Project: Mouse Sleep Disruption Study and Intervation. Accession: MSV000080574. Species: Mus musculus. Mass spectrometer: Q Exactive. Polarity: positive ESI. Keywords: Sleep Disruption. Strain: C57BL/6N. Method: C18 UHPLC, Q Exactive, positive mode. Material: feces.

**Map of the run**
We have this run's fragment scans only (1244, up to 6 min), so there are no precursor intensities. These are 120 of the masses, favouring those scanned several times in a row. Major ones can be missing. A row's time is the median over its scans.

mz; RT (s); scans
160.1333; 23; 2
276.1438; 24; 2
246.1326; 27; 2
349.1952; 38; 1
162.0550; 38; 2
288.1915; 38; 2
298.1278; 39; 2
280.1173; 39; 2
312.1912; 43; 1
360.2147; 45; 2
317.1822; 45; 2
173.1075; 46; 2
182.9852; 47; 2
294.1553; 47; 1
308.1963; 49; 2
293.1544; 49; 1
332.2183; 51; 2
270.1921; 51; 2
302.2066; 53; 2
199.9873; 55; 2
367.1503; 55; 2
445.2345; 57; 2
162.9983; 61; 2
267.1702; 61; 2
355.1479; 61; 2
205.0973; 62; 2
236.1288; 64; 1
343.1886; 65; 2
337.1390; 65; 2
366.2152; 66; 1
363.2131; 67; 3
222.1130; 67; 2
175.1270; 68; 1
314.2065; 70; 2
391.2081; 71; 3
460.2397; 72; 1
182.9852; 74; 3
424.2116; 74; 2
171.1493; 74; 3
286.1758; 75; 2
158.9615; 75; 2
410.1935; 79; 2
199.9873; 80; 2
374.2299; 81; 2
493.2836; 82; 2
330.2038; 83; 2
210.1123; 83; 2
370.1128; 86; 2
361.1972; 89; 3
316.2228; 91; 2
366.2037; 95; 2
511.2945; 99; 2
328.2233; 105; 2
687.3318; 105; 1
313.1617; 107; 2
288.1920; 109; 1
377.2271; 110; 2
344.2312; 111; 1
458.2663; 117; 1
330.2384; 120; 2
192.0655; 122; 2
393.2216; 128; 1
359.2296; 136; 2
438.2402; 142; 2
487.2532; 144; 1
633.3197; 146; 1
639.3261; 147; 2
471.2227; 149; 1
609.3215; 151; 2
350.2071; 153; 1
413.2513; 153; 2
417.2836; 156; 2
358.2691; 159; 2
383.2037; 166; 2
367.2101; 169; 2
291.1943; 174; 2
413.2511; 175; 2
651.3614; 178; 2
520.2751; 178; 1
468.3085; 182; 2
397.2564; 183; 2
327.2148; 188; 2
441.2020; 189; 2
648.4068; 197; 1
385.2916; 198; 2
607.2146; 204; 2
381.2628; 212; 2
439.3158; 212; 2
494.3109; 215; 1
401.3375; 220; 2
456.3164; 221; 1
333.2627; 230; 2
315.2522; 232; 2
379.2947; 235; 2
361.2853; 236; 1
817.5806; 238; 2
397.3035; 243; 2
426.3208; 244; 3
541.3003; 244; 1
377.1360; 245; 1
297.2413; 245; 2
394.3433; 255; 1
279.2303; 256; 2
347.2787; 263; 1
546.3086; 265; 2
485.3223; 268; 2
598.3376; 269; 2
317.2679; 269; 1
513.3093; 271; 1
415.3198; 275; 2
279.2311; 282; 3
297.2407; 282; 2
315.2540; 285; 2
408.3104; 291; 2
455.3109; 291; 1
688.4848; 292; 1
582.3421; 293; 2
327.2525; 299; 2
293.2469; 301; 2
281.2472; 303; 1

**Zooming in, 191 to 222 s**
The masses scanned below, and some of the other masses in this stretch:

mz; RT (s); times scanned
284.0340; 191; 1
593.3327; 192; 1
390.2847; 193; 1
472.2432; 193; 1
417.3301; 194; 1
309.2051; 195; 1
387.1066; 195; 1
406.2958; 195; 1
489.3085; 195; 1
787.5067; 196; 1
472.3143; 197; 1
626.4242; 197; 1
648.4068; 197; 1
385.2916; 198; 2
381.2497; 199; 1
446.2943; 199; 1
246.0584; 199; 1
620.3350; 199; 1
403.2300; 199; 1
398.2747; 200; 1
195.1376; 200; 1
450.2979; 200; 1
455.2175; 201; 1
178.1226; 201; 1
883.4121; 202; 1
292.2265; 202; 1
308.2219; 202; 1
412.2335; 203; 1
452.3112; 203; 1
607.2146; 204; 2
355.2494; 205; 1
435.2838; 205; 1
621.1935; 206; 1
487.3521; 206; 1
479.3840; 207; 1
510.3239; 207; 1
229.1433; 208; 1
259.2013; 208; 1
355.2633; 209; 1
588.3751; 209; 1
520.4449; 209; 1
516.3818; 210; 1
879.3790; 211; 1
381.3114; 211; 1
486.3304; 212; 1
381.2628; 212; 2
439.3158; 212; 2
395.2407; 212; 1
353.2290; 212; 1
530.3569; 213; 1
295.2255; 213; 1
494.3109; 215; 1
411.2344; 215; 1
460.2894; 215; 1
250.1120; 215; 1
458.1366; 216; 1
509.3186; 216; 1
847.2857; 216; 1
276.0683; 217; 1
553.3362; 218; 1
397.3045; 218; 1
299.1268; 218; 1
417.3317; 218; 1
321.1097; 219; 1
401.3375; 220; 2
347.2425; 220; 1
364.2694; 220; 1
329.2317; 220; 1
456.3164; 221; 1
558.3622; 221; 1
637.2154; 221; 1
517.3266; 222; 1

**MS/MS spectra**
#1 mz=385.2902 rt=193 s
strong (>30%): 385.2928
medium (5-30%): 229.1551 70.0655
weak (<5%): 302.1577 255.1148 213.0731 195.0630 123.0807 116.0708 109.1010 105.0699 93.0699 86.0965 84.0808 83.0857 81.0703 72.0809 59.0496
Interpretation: Low-mass fragments fit 116.0708 C5H10NO2+, 109.1010 C8H13+, 105.0699 C8H9+, 93.0699 C7H9+, 86.0965 C5H12N+, 84.0808 C5H10N+, 83.0857 C6H11+, 81.0703 C6H9+, 72.0809 C4H10N+, 70.0655 C4H8N+, 59.0496 C3H7O+. Often a marker: 86.0965 (leucine or isoleucine immonium), 70.0655 (proline immonium); isomers are possible.

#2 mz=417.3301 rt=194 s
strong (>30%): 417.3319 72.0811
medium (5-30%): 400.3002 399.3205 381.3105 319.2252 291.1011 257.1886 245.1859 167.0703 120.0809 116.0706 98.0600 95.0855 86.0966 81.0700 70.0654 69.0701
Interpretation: Composition C22H45N2O5+; not identified further. (p = 0.99).
Peaks:
  69.0701 = C5H9+
  70.0654 = C4H8N+
  72.0811 = C4H10N+
  81.0700 = C6H9+
  86.0966 = C5H12N+
  95.0855 = C7H11+
  98.0600 = C5H8NO+
  116.0706 = C5H10NO2+
  120.0809 = C8H10N+
  167.0703 = C9H11O3+
  245.1859 = C12H25N2O3+
  319.2252 = C15H31N2O5+
  381.3105 = C22H41N2O3+
  399.3205 = C22H43N2O4+
  417.3319 = precursor

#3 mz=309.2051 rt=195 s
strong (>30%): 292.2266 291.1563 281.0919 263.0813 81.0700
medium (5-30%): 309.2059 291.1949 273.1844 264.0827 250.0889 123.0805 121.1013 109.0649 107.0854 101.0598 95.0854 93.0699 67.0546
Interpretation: Tentative composition C18H29O4+.

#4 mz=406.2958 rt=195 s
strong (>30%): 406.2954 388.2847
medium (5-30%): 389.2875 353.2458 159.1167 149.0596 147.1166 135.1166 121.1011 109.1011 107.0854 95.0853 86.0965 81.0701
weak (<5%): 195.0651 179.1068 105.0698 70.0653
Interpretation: Composition C24H40NO4+; not identified further. (p = 0.99). Likely class: Steroids and steroid derivatives.
Structure candidates for C24H39NO4 [M+H]+, most likely first:
  CC(CCC(=O)O)C1CCC2C3NC(=O)CC4CC(O)CCC4(C)C3CCC12C 14%
  CC(CCC(=O)O)C1CCC2C3C(=NO)CC4CC(O)CCC4(C)C3CCC12C 4%
  CC(CCC(=O)O)C1CCC2C3CCC4CC(O)CCC4(C)C3CC(=O)NC12C 4%
  none of these 78%
Peaks:
  70.0653 = C4H8N+
  81.0701 = C6H9+
  86.0965 = C5H12N+
  95.0853 = C7H11+
  105.0698 = C8H9+
  107.0854 = C8H11+
  109.1011 = C8H13+
  121.1011 = C9H13+
  135.1166 = C10H15+
  147.1166 = C11H15+
  149.0596 = C9H9O2+
  159.1167 = C12H15+
  179.1068 = C11H15O2+
  195.0651 = C10H11O4+
  353.2458 = C24H33O2+
  388.2847 = C24H38NO3+
  406.2954 = precursor

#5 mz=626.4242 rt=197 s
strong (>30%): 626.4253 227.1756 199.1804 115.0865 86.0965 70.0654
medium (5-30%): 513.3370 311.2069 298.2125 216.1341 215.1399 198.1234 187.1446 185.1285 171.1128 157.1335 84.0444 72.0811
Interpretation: Ion C30H56N7O7+, likely [M+H]+ of C30H55N7O7; structure open. (p = 0.99). Likely class: Carboxylic acids and derivatives.
Peaks:
  70.0654 = C4H8N+
  72.0811 = C4H10N+
  84.0444 = C4H6NO+
  86.0965 = C5H12N+
  115.0865 = C5H11N2O+
  157.1335 = C8H17N2O+
  171.1128 = C8H15N2O2+
  185.1285 = C9H17N2O2+
  187.1446 = C9H19N2O2+
  198.1234 = C9H16N3O2+
  199.1804 = C11H23N2O+
  215.1399 = C10H19N2O3+
  216.1341 = C9H18N3O3+
  227.1756 = C12H23N2O2+
  298.2125 = C15H28N3O3+
  513.3370 = C24H45N6O6+
  626.4253 = precursor

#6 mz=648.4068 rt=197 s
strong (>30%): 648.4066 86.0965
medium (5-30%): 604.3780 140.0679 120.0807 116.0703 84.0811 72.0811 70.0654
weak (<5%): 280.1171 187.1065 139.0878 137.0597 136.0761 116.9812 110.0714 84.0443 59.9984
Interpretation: Appears at about the same time as scan 5, and the two masses fit one molecule, C30H55N7O7, as [M+H]+ there and [M+Na]+ here. So this ion is probably C30H55N7NaO7+.
Peaks:
  70.0654 = C4H8N+
  72.0811 = C4H10N+
  84.0443 = C4H6NO+
  84.0811 = C5H10N+
  86.0965 = C5H12N+
  110.0714 = C5H8N3+
  116.0703 = C5H10NO2+
  116.9812 = C3HO5+
  120.0807 = C8H10N+
  136.0761 = C8H10NO+
  137.0597 = C8H9O2+
  139.0878 = C7H11N2O+
  648.4066 = precursor

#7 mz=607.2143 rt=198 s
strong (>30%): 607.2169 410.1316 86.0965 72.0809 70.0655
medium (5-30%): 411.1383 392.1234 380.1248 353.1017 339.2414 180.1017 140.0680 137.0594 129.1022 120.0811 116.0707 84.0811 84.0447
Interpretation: Low-mass fragments fit 120.0811 C8H10N+, 116.0707 C5H10NO2+, 86.0965 C5H12N+, 84.0811 C5H10N+, 84.0447 C4H6NO+, 72.0809 C4H10N+, 70.0655 C4H8N+. Often a marker: 120.0811 (phenylalanine immonium), 86.0965 (leucine or isoleucine immonium), 70.0655 (proline immonium); isomers are possible.

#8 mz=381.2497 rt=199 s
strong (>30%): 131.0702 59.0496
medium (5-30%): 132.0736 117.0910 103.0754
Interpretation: Ion C18H37O8+, likely [M+H]+ of C18H36O8; structure open. (p = 0.96). Likely class: Organooxygen compounds.
Structure candidates for C18H36O8 [M+H]+, most likely first:
  CC(O)COC(C)COC(C)COC(C)COC(C)COC(C)C(=O)O (in silico) 18%
  CC(O)COC(C)COC(C)COC(C)C(=O)OC(C)COC(C)CO 5%
  CC(O)COC(C)COC(C)COC(C)COC(C)COCCC(=O)O 3%
  none of these 74%
Peaks:
  59.0496 = C3H7O+
  103.0754 = C5H11O2+
  117.0910 = C6H13O2+
  131.0702 = C6H11O3+

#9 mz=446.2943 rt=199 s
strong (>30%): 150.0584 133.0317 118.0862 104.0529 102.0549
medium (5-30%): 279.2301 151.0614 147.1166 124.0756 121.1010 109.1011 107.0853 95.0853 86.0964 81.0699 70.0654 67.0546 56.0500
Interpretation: Ion C23H44NO5S+, likely [M+H]+ of C23H43NO5S; structure open. (p = 0.92). Likely class: Carboxylic acids and derivatives.
Peaks:
  56.0500 = C3H6N+
  67.0546 = C5H7+
  70.0654 = C4H8N+
  81.0699 = C6H9+
  86.0964 = C5H12N+
  95.0853 = C7H11+
  102.0549 = C4H8NO2+
  104.0529 = C4H10NS+
  107.0853 = C8H11+
  109.1011 = C8H13+
  118.0862 = C5H12NO2+
  121.1010 = C9H13+
  124.0756 = C7H10NO+
  133.0317 = C5H9O2S+
  147.1166 = C11H15+
  150.0584 = C5H12NO2S+
  279.2301 = C18H31O2+

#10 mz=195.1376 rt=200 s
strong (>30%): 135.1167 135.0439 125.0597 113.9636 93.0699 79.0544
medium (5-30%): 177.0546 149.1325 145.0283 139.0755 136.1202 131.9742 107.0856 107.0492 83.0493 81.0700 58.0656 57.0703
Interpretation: Composition C12H19O2+; not identified further. (p = 1.00).
Peaks:
  57.0703 = C4H9+
  79.0544 = C6H7+
  81.0700 = C6H9+
  83.0493 = C5H7O+
  93.0699 = C7H9+
  107.0492 = C7H7O+
  107.0856 = C8H11+
  125.0597 = C7H9O2+
  135.1167 = C10H15+
  139.0755 = C8H11O2+
  149.1325 = C11H17+

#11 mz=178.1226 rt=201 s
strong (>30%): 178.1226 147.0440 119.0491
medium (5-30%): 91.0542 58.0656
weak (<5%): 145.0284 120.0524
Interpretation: Ion C11H16NO+, likely [M]+ of C11H16NO; structure open. (p = 0.73).
Structure candidates for C11H16NO [M]+, most likely first:
  (2-formylphenyl)methyl-trimethylazanium, C[N+](C)(C)Cc1ccccc1C=O 31%
  trimethyl(phenacyl)azanium, C[N+](C)(C)CC(=O)c1ccccc1 18%
  (3-formylphenyl)methyl-trimethylazanium, C[N+](C)(C)Cc1cccc(C=O)c1 11%
  none of these 40%
Peaks:
  58.0656 = C3H8N+
  91.0542 = C7H7+
  119.0491 = C8H7O+
  178.1226 = precursor

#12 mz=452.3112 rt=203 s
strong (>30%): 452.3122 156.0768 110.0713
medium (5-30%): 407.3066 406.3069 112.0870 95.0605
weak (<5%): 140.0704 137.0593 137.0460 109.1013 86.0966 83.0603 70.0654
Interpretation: Ion C24H42N3O5+, likely [M+H]+ of C24H41N3O5; structure open. (p = 0.92). Likely class: Carboxylic acids and derivatives.
Structure candidates for C24H41N3O5 [M+H]+, most likely first:
  O=C(O)CCCCCCCCCCCCCCCCC(=O)NC(Cc1cnc[nH]1)C(=O)O (in silico) 12%
  O=C(CCCCCCCC1OC1CCCCCCCCO)NC(Cc1cnc[nH]1)C(=O)O (in silico) 4%
  none of these 84%
Peaks:
  70.0654 = C4H8N+
  83.0603 = C4H7N2+
  86.0966 = C5H12N+
  95.0605 = C5H7N2+
  109.1013 = C8H13+
  110.0713 = C5H8N3+
  112.0870 = C5H10N3+
  137.0593 = C8H9O2+
  140.0704 = C7H10NO2+
  156.0768 = C6H10N3O2+
  406.3069 = C23H40N3O3+
  452.3122 = precursor

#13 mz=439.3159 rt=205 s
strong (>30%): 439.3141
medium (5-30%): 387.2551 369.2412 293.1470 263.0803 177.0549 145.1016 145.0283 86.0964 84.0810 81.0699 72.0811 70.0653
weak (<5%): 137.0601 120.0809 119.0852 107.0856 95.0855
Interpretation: Tentative composition C24H43N2O5+. Another ion of the same compound would help confirm this. (p = 0.59).
Peaks:
  70.0653 = C4H8N+
  72.0811 = C4H10N+
  81.0699 = C6H9+
  84.0810 = C5H10N+
  86.0964 = C5H12N+
  95.0855 = C7H11+
  107.0856 = C8H11+
  119.0852 = C9H11+
  120.0809 = C8H10N+
  137.0601 = C8H9O2+
  145.0283 = C9H5O2+
  145.1016 = C11H13+
  177.0549 = C10H9O3+
  369.2412 = C19H33N2O5+
  439.3141 = precursor

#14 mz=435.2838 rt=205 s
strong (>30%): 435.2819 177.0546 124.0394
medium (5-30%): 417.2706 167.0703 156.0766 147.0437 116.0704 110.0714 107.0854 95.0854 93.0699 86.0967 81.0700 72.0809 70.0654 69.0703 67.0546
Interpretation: Tentative composition C24H39N2O5+. A better scan would help confirm this. (p = 0.71).
Peaks:
  67.0546 = C5H7+
  69.0703 = C5H9+
  70.0654 = C4H8N+
  72.0809 = C4H10N+
  81.0700 = C6H9+
  86.0967 = C5H12N+
  93.0699 = C7H9+
  95.0854 = C7H11+
  107.0854 = C8H11+
  116.0704 = C5H10NO2+
  124.0394 = C6H6NO2+
  147.0437 = C9H7O2+
  167.0703 = C9H11O3+
  177.0546 = C10H9O3+
  435.2819 = precursor

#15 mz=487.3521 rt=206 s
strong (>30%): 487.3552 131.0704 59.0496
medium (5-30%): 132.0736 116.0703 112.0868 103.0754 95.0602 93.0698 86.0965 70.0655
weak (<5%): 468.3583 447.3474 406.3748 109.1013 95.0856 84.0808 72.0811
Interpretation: Tentative formulas, best first: C29H47N2O4+, score 0.20. Low-mass fragments fit 116.0703 C5H10NO2+, 95.0602 C5H7N2+, 93.0698 C7H9+, 86.0965 C5H12N+, 70.0655 C4H8N+, 59.0496 C3H7O+. Often a marker: 86.0965 (leucine or isoleucine immonium); isomers are possible.

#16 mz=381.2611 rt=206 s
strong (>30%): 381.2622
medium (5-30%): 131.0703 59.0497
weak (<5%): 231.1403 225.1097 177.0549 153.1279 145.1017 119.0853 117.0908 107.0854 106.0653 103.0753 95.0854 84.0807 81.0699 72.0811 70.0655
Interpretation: Low-mass fragments fit 145.1017 C11H13+, 119.0853 C9H11+, 107.0854 C8H11+, 106.0653 C7H8N+, 95.0854 C7H11+, 84.0807 C5H10N+, 81.0699 C6H9+, 72.0811 C4H10N+, 70.0655 C4H8N+, 59.0497 C3H7O+. Often a marker: 70.0655 (proline immonium); isomers are possible.

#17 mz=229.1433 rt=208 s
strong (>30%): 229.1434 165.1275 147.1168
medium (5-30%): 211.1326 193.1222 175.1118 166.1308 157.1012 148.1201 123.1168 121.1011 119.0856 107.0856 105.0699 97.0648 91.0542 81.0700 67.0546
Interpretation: Tentative: FA 12:2;O2 (C12H20O4, [M+H]+). Compound class: fatty acid.
Peaks:
  67.0546 = C5H7+
  81.0700 = C6H9+
  91.0542 = C7H7+
  97.0648 = C6H9O+
  105.0699 = C8H9+
  107.0856 = C8H11+
  119.0856 = C9H11+
  121.1011 = C9H13+
  123.1168 = C9H15+
  147.1168 = C11H15+
  157.1012 = C12H13+
  165.1275 = C11H17O+
  175.1118 = C12H15O+
  193.1222 = C12H17O2+
  229.1434 = precursor

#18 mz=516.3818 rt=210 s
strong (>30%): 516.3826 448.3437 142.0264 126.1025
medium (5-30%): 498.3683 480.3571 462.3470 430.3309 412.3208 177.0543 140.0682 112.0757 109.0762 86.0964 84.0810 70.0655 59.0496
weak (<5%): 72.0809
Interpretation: Tentative formulas, best first: C30H50N3O4+, score 0.11. Low-mass fragments fit 109.0762 C6H9N2+, 86.0964 C5H12N+, 84.0810 C5H10N+, 72.0809 C4H10N+, 70.0655 C4H8N+, 59.0496 C3H7O+. Often a marker: 86.0964 (leucine or isoleucine immonium), 84.0810 (lysine or pipecolate immonium); isomers are possible.

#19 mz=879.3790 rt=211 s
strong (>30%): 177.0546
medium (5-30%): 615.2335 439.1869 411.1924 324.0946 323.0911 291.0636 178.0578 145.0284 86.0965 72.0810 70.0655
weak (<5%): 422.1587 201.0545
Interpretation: Ion C48H55N4O12+, likely [M+H]+ of C48H54N4O12; structure open. A better scan would help confirm this. (p = 0.72).
Peaks:
  70.0655 = C4H8N+
  72.0810 = C4H10N+
  86.0965 = C5H12N+
  145.0284 = C9H5O2+
  177.0546 = C10H9O3+
  201.0545 = C12H9O3+

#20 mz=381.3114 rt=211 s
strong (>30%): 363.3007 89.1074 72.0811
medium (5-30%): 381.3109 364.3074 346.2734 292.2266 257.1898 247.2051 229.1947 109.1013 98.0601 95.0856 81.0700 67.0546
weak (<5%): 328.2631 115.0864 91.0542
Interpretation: Ion C22H41N2O3+, likely [M+H]+ of C22H40N2O3; structure open. (p = 0.82).
Structure candidates for C22H40N2O3 [M+H]+, most likely first:
  CCCCCC(O)C=CC1CCC(=O)C1CCCCC(=O)NCCCCN (in silico) 11%
  none of these 89%
Peaks:
  67.0546 = C5H7+
  72.0811 = C4H10N+
  81.0700 = C6H9+
  89.1074 = C4H13N2+
  91.0542 = C7H7+
  95.0856 = C7H11+
  98.0601 = C5H8NO+
  109.1013 = C8H13+
  115.0864 = C5H11N2O+
  247.2051 = C17H27O+
  292.2266 = C18H30NO2+
  328.2631 = C22H34NO+
  346.2734 = C22H36NO2+
  363.3007 = C22H39N2O2+
  364.3074 = C22H40N2O2+•
  381.3109 = precursor

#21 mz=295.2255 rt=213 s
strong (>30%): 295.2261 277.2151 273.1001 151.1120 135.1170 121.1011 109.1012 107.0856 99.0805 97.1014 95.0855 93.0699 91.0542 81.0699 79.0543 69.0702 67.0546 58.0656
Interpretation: Composition C18H31O3+; not identified further. (p = 1.00).
Peaks:
  67.0546 = C5H7+
  69.0702 = C5H9+
  79.0543 = C6H7+
  81.0699 = C6H9+
  91.0542 = C7H7+
  93.0699 = C7H9+
  95.0855 = C7H11+
  97.1014 = C7H13+
  99.0805 = C6H11O+
  107.0856 = C8H11+
  109.1012 = C8H13+
  121.1011 = C9H13+
  135.1170 = C10H15+
  151.1120 = C10H15O+
  277.2151 = C18H29O2+
  295.2261 = precursor

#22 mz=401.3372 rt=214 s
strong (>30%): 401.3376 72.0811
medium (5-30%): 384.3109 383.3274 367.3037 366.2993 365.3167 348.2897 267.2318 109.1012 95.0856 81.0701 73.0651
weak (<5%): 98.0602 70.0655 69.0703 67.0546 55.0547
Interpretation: Ion C22H45N2O4+, likely [M+H]+ of C22H44N2O4; structure open. (p = 0.97).
Peaks:
  55.0547 = C4H7+
  67.0546 = C5H7+
  69.0703 = C5H9+
  70.0655 = C4H8N+
  72.0811 = C4H10N+
  73.0651 = C4H9O+
  81.0701 = C6H9+
  95.0856 = C7H11+
  98.0602 = C5H8NO+
  109.1012 = C8H13+
  267.2318 = C17H31O2+
  348.2897 = C22H38NO2+
  365.3167 = C22H41N2O2+
  366.2993 = C22H40NO3+
  383.3274 = C22H43N2O3+
  384.3109 = C22H42NO4+
  401.3376 = precursor

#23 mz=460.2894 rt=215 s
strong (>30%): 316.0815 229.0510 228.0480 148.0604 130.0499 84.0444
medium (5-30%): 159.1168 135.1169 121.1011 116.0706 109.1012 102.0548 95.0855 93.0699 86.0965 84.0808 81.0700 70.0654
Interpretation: Tentative composition C23H42NO8+. (p = 0.54).
Peaks:
  70.0654 = C4H8N+
  81.0700 = C6H9+
  84.0444 = C4H6NO+
  84.0808 = C5H10N+
  86.0965 = C5H12N+
  93.0699 = C7H9+
  95.0855 = C7H11+
  102.0548 = C4H8NO2+
  109.1012 = C8H13+
  116.0706 = C5H10NO2+
  121.1011 = C9H13+
  130.0499 = C5H8NO3+
  135.1169 = C10H15+
  148.0604 = C5H10NO4+
  159.1168 = C12H15+
  229.0510 = C13H9O4+

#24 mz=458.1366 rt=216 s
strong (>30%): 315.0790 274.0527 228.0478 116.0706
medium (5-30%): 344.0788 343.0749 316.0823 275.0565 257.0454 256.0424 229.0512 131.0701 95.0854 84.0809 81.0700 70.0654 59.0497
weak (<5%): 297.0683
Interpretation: Tentative formulas, best first: C22H24N3O6S+, score 0.21. Low-mass fragments fit 116.0706 C5H10NO2+, 95.0854 C7H11+, 84.0809 C5H10N+, 81.0700 C6H9+, 70.0654 C4H8N+, 59.0497 C3H7O+.

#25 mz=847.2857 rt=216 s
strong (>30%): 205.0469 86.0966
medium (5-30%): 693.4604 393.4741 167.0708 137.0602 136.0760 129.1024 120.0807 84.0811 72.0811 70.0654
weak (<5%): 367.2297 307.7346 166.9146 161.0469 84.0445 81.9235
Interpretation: Low-mass fragments fit 120.0807 C8H10N+, 86.0966 C5H12N+, 84.0811 C5H10N+, 72.0811 C4H10N+, 70.0654 C4H8N+. Often a marker: 86.0966 (leucine or isoleucine immonium), 70.0654 (proline immonium); isomers are possible.

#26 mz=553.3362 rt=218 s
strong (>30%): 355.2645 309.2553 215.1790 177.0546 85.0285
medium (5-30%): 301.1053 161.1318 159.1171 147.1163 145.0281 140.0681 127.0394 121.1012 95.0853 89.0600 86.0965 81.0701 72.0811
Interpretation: Low-mass fragments fit 159.1171 C12H15+, 121.1012 C9H13+, 95.0853 C7H11+, 89.0600 C4H9O2+, 86.0965 C5H12N+, 85.0285 C4H5O2+, 81.0701 C6H9+, 72.0811 C4H10N+. Often a marker: 86.0965 (leucine or isoleucine immonium); isomers are possible.

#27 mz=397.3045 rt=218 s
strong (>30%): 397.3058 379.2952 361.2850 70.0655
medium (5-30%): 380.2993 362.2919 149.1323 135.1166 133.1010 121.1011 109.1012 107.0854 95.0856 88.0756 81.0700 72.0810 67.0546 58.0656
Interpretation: Tentative composition C22H41N2O4+. (p = 0.78).
Peaks:
  58.0656 = C3H8N+
  67.0546 = C5H7+
  70.0655 = C4H8N+
  72.0810 = C4H10N+
  81.0700 = C6H9+
  88.0756 = C4H10NO+
  95.0856 = C7H11+
  107.0854 = C8H11+
  109.1012 = C8H13+
  121.1011 = C9H13+
  133.1010 = C10H13+
  135.1166 = C10H15+
  149.1323 = C11H17+
  361.2850 = C22H37N2O2+
  362.2919 = C22H38N2O2+•
  379.2952 = C22H39N2O3+
  397.3058 = precursor

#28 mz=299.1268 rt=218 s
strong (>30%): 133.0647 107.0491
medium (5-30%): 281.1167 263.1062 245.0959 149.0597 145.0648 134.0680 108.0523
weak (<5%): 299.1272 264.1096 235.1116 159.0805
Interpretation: C18H18O4, seen as [M+H]+. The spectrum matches Enterolactone, C1(Cc2cccc(O)c2)COC(=O)C1Cc1cccc(O)c1 (MSI level 2). A positional isomer or stereoisomer could give the same spectrum. (Lignans, neolignans and related compounds / Furanoid lignans).
Peaks:
  107.0491 = C7H7O+ (*Cc1cccc(O)c1)
  133.0647 = C9H9O+
  145.0648 = C10H9O+
  149.0597 = C9H9O2+
  159.0805 = C11H11O+
  235.1116 = C17H15O+
  245.0959 = C18H13O+
  263.1062 = C18H15O2+
  281.1167 = C18H17O3+
  299.1272 = precursor

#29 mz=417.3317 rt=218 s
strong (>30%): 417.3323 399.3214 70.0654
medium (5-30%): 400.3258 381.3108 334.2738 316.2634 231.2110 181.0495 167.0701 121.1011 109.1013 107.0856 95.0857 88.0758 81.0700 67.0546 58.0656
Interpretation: Formula C22H44N2O5 ([M+H]+), rings plus double bonds: 2. No structure assigned.
Peaks:
  58.0656 = C3H8N+
  67.0546 = C5H7+
  70.0654 = C4H8N+
  81.0700 = C6H9+
  88.0758 = C4H10NO+
  95.0857 = C7H11+
  107.0856 = C8H11+
  109.1013 = C8H13+
  121.1011 = C9H13+
  167.0701 = C9H11O3+
  181.0495 = C9H9O4+
  316.2634 = C21H34NO+
  334.2738 = C21H36NO2+
  381.3108 = C22H41N2O3+
  399.3214 = C22H43N2O4+
  417.3323 = precursor

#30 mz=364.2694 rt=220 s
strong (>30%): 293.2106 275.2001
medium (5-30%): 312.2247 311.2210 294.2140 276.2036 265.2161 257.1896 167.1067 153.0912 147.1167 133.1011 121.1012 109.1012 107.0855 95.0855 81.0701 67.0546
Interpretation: Ion C18H38NO6+, likely [M+NH4]+ of C18H34O6; structure open. (p = 0.97). Likely class: Fatty Acyls.
Structure candidates for C18H34O6 [M+NH4]+, most likely first:
  Phloionic acid, O=C(O)CCCCCCCC(O)C(O)CCCCCCCC(=O)O 46%
  none of these 54%
Peaks:
  67.0546 = C5H7+
  81.0701 = C6H9+
  95.0855 = C7H11+
  107.0855 = C8H11+
  109.1012 = C8H13+
  121.1012 = C9H13+
  133.1011 = C10H13+
  147.1167 = C11H15+
  153.0912 = C9H13O2+
  167.1067 = C10H15O2+
  265.2161 = C17H29O2+
  275.2001 = C18H27O2+
  293.2106 = C18H29O3+
  311.2210 = C18H31O4+

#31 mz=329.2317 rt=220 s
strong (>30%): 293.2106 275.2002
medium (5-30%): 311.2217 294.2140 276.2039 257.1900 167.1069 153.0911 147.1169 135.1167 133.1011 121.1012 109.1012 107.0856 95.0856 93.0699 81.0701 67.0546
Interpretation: Comes out with scan 30, and together they fit one molecule, C18H34O6, as [M+NH4]+ there and [M+H-H2O]+ here. That would make the ion C18H33O5+.
Peaks:
  67.0546 = C5H7+
  81.0701 = C6H9+
  93.0699 = C7H9+
  95.0856 = C7H11+
  107.0856 = C8H11+
  109.1012 = C8H13+
  121.1012 = C9H13+
  133.1011 = C10H13+
  135.1167 = C10H15+
  147.1169 = C11H15+
  153.0911 = C9H13O2+
  167.1069 = C10H15O2+
  257.1900 = C18H25O+
  275.2002 = C18H27O2+
  293.2106 = C18H29O3+
  311.2217 = C18H31O4+

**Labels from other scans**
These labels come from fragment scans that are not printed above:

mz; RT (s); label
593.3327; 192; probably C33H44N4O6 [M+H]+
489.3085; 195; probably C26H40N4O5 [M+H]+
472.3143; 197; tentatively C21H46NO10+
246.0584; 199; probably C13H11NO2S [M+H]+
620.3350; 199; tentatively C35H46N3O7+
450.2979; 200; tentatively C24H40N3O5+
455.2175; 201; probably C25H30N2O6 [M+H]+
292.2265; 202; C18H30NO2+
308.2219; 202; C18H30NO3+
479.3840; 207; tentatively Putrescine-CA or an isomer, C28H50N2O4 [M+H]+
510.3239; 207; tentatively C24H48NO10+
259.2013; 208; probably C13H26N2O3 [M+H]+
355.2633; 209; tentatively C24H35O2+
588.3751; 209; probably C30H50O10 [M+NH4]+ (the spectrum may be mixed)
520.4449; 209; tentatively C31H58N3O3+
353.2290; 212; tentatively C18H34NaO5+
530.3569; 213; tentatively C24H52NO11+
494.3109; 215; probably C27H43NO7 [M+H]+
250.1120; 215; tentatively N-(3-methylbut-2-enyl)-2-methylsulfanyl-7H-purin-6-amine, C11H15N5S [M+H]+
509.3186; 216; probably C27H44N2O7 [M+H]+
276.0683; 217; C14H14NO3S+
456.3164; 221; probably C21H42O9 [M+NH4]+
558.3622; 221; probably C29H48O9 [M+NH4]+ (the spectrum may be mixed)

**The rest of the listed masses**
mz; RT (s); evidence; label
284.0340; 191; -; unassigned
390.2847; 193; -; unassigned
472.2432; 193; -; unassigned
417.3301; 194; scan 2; C22H45N2O5+
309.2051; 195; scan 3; tentatively C18H29O4+
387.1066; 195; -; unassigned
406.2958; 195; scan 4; C24H40NO4+
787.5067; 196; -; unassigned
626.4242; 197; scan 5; probably C30H55N7O7 [M+H]+
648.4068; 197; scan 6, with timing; probably [M+Na]+ of the molecule that gives 626.4242 (C30H55N7O7)
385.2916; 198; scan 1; unassigned
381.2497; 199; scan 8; probably C18H36O8 [M+H]+
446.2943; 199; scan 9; probably C23H43NO5S [M+H]+
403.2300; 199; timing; probably [M+Na]+ of the molecule that gives 381.2497 (C18H36O8)
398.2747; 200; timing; probably [M+NH4]+ of the molecule that gives 381.2497 (C18H36O8)
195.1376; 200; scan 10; C12H19O2+
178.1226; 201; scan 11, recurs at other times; probably C11H16NO [M]+ (perhaps background, or a peak's tail)
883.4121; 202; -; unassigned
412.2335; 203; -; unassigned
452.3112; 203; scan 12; probably C24H41N3O5 [M+H]+
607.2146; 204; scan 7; unassigned
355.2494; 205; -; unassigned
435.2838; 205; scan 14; tentatively C24H39N2O5+
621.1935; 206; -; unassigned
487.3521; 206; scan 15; unassigned
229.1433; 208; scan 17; tentatively FA 12:2;O2 or an isomer, C12H20O4 [M+H]+
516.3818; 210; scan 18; unassigned
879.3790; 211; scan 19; probably C48H54N4O12 [M+H]+
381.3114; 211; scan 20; probably C22H40N2O3 [M+H]+
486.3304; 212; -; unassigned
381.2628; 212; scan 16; unassigned
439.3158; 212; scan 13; tentatively C24H43N2O5+
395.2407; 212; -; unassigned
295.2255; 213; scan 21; C18H31O3+
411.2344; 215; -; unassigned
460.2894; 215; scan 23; tentatively C23H42NO8+
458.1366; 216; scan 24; unassigned
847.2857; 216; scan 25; unassigned
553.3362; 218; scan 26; unassigned
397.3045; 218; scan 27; tentatively C22H41N2O4+
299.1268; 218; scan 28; putatively Enterolactone, C18H18O4 [M+H]+
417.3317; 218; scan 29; probably C22H44N2O5 [M+H]+
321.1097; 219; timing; probably [M+Na]+ of the molecule that gives 299.1268 (putatively Enterolactone)
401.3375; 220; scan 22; probably C22H44N2O4 [M+H]+
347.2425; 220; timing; probably [M+H]+ of the molecule that gives 364.2694 (C18H34O6)
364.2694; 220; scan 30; probably C18H34O6 [M+NH4]+
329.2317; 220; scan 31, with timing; probably [M+H-H2O]+ of the molecule that gives 364.2694 (C18H34O6)
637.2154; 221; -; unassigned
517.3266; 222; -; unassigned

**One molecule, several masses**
- At 197 s, 2 masses probably come from one molecule, C30H55N7O7: 626.4242 [M+H]+ and 648.4068 [M+Na]+.
- At 199 s, 3 masses probably come from one molecule, C18H36O8: 381.2497 [M+H]+, 403.2300 [M+Na]+ and 398.2747 [M+NH4]+.
- At 218 s, 2 masses probably come from one molecule, putatively Enterolactone (C18H18O4): 299.1268 [M+H]+ and 321.1097 [M+Na]+.
- At 220 s, 3 masses probably come from one molecule, C18H34O6: 364.2694 [M+NH4]+, 347.2425 [M+H]+ and 329.2317 [M+H-H2O]+.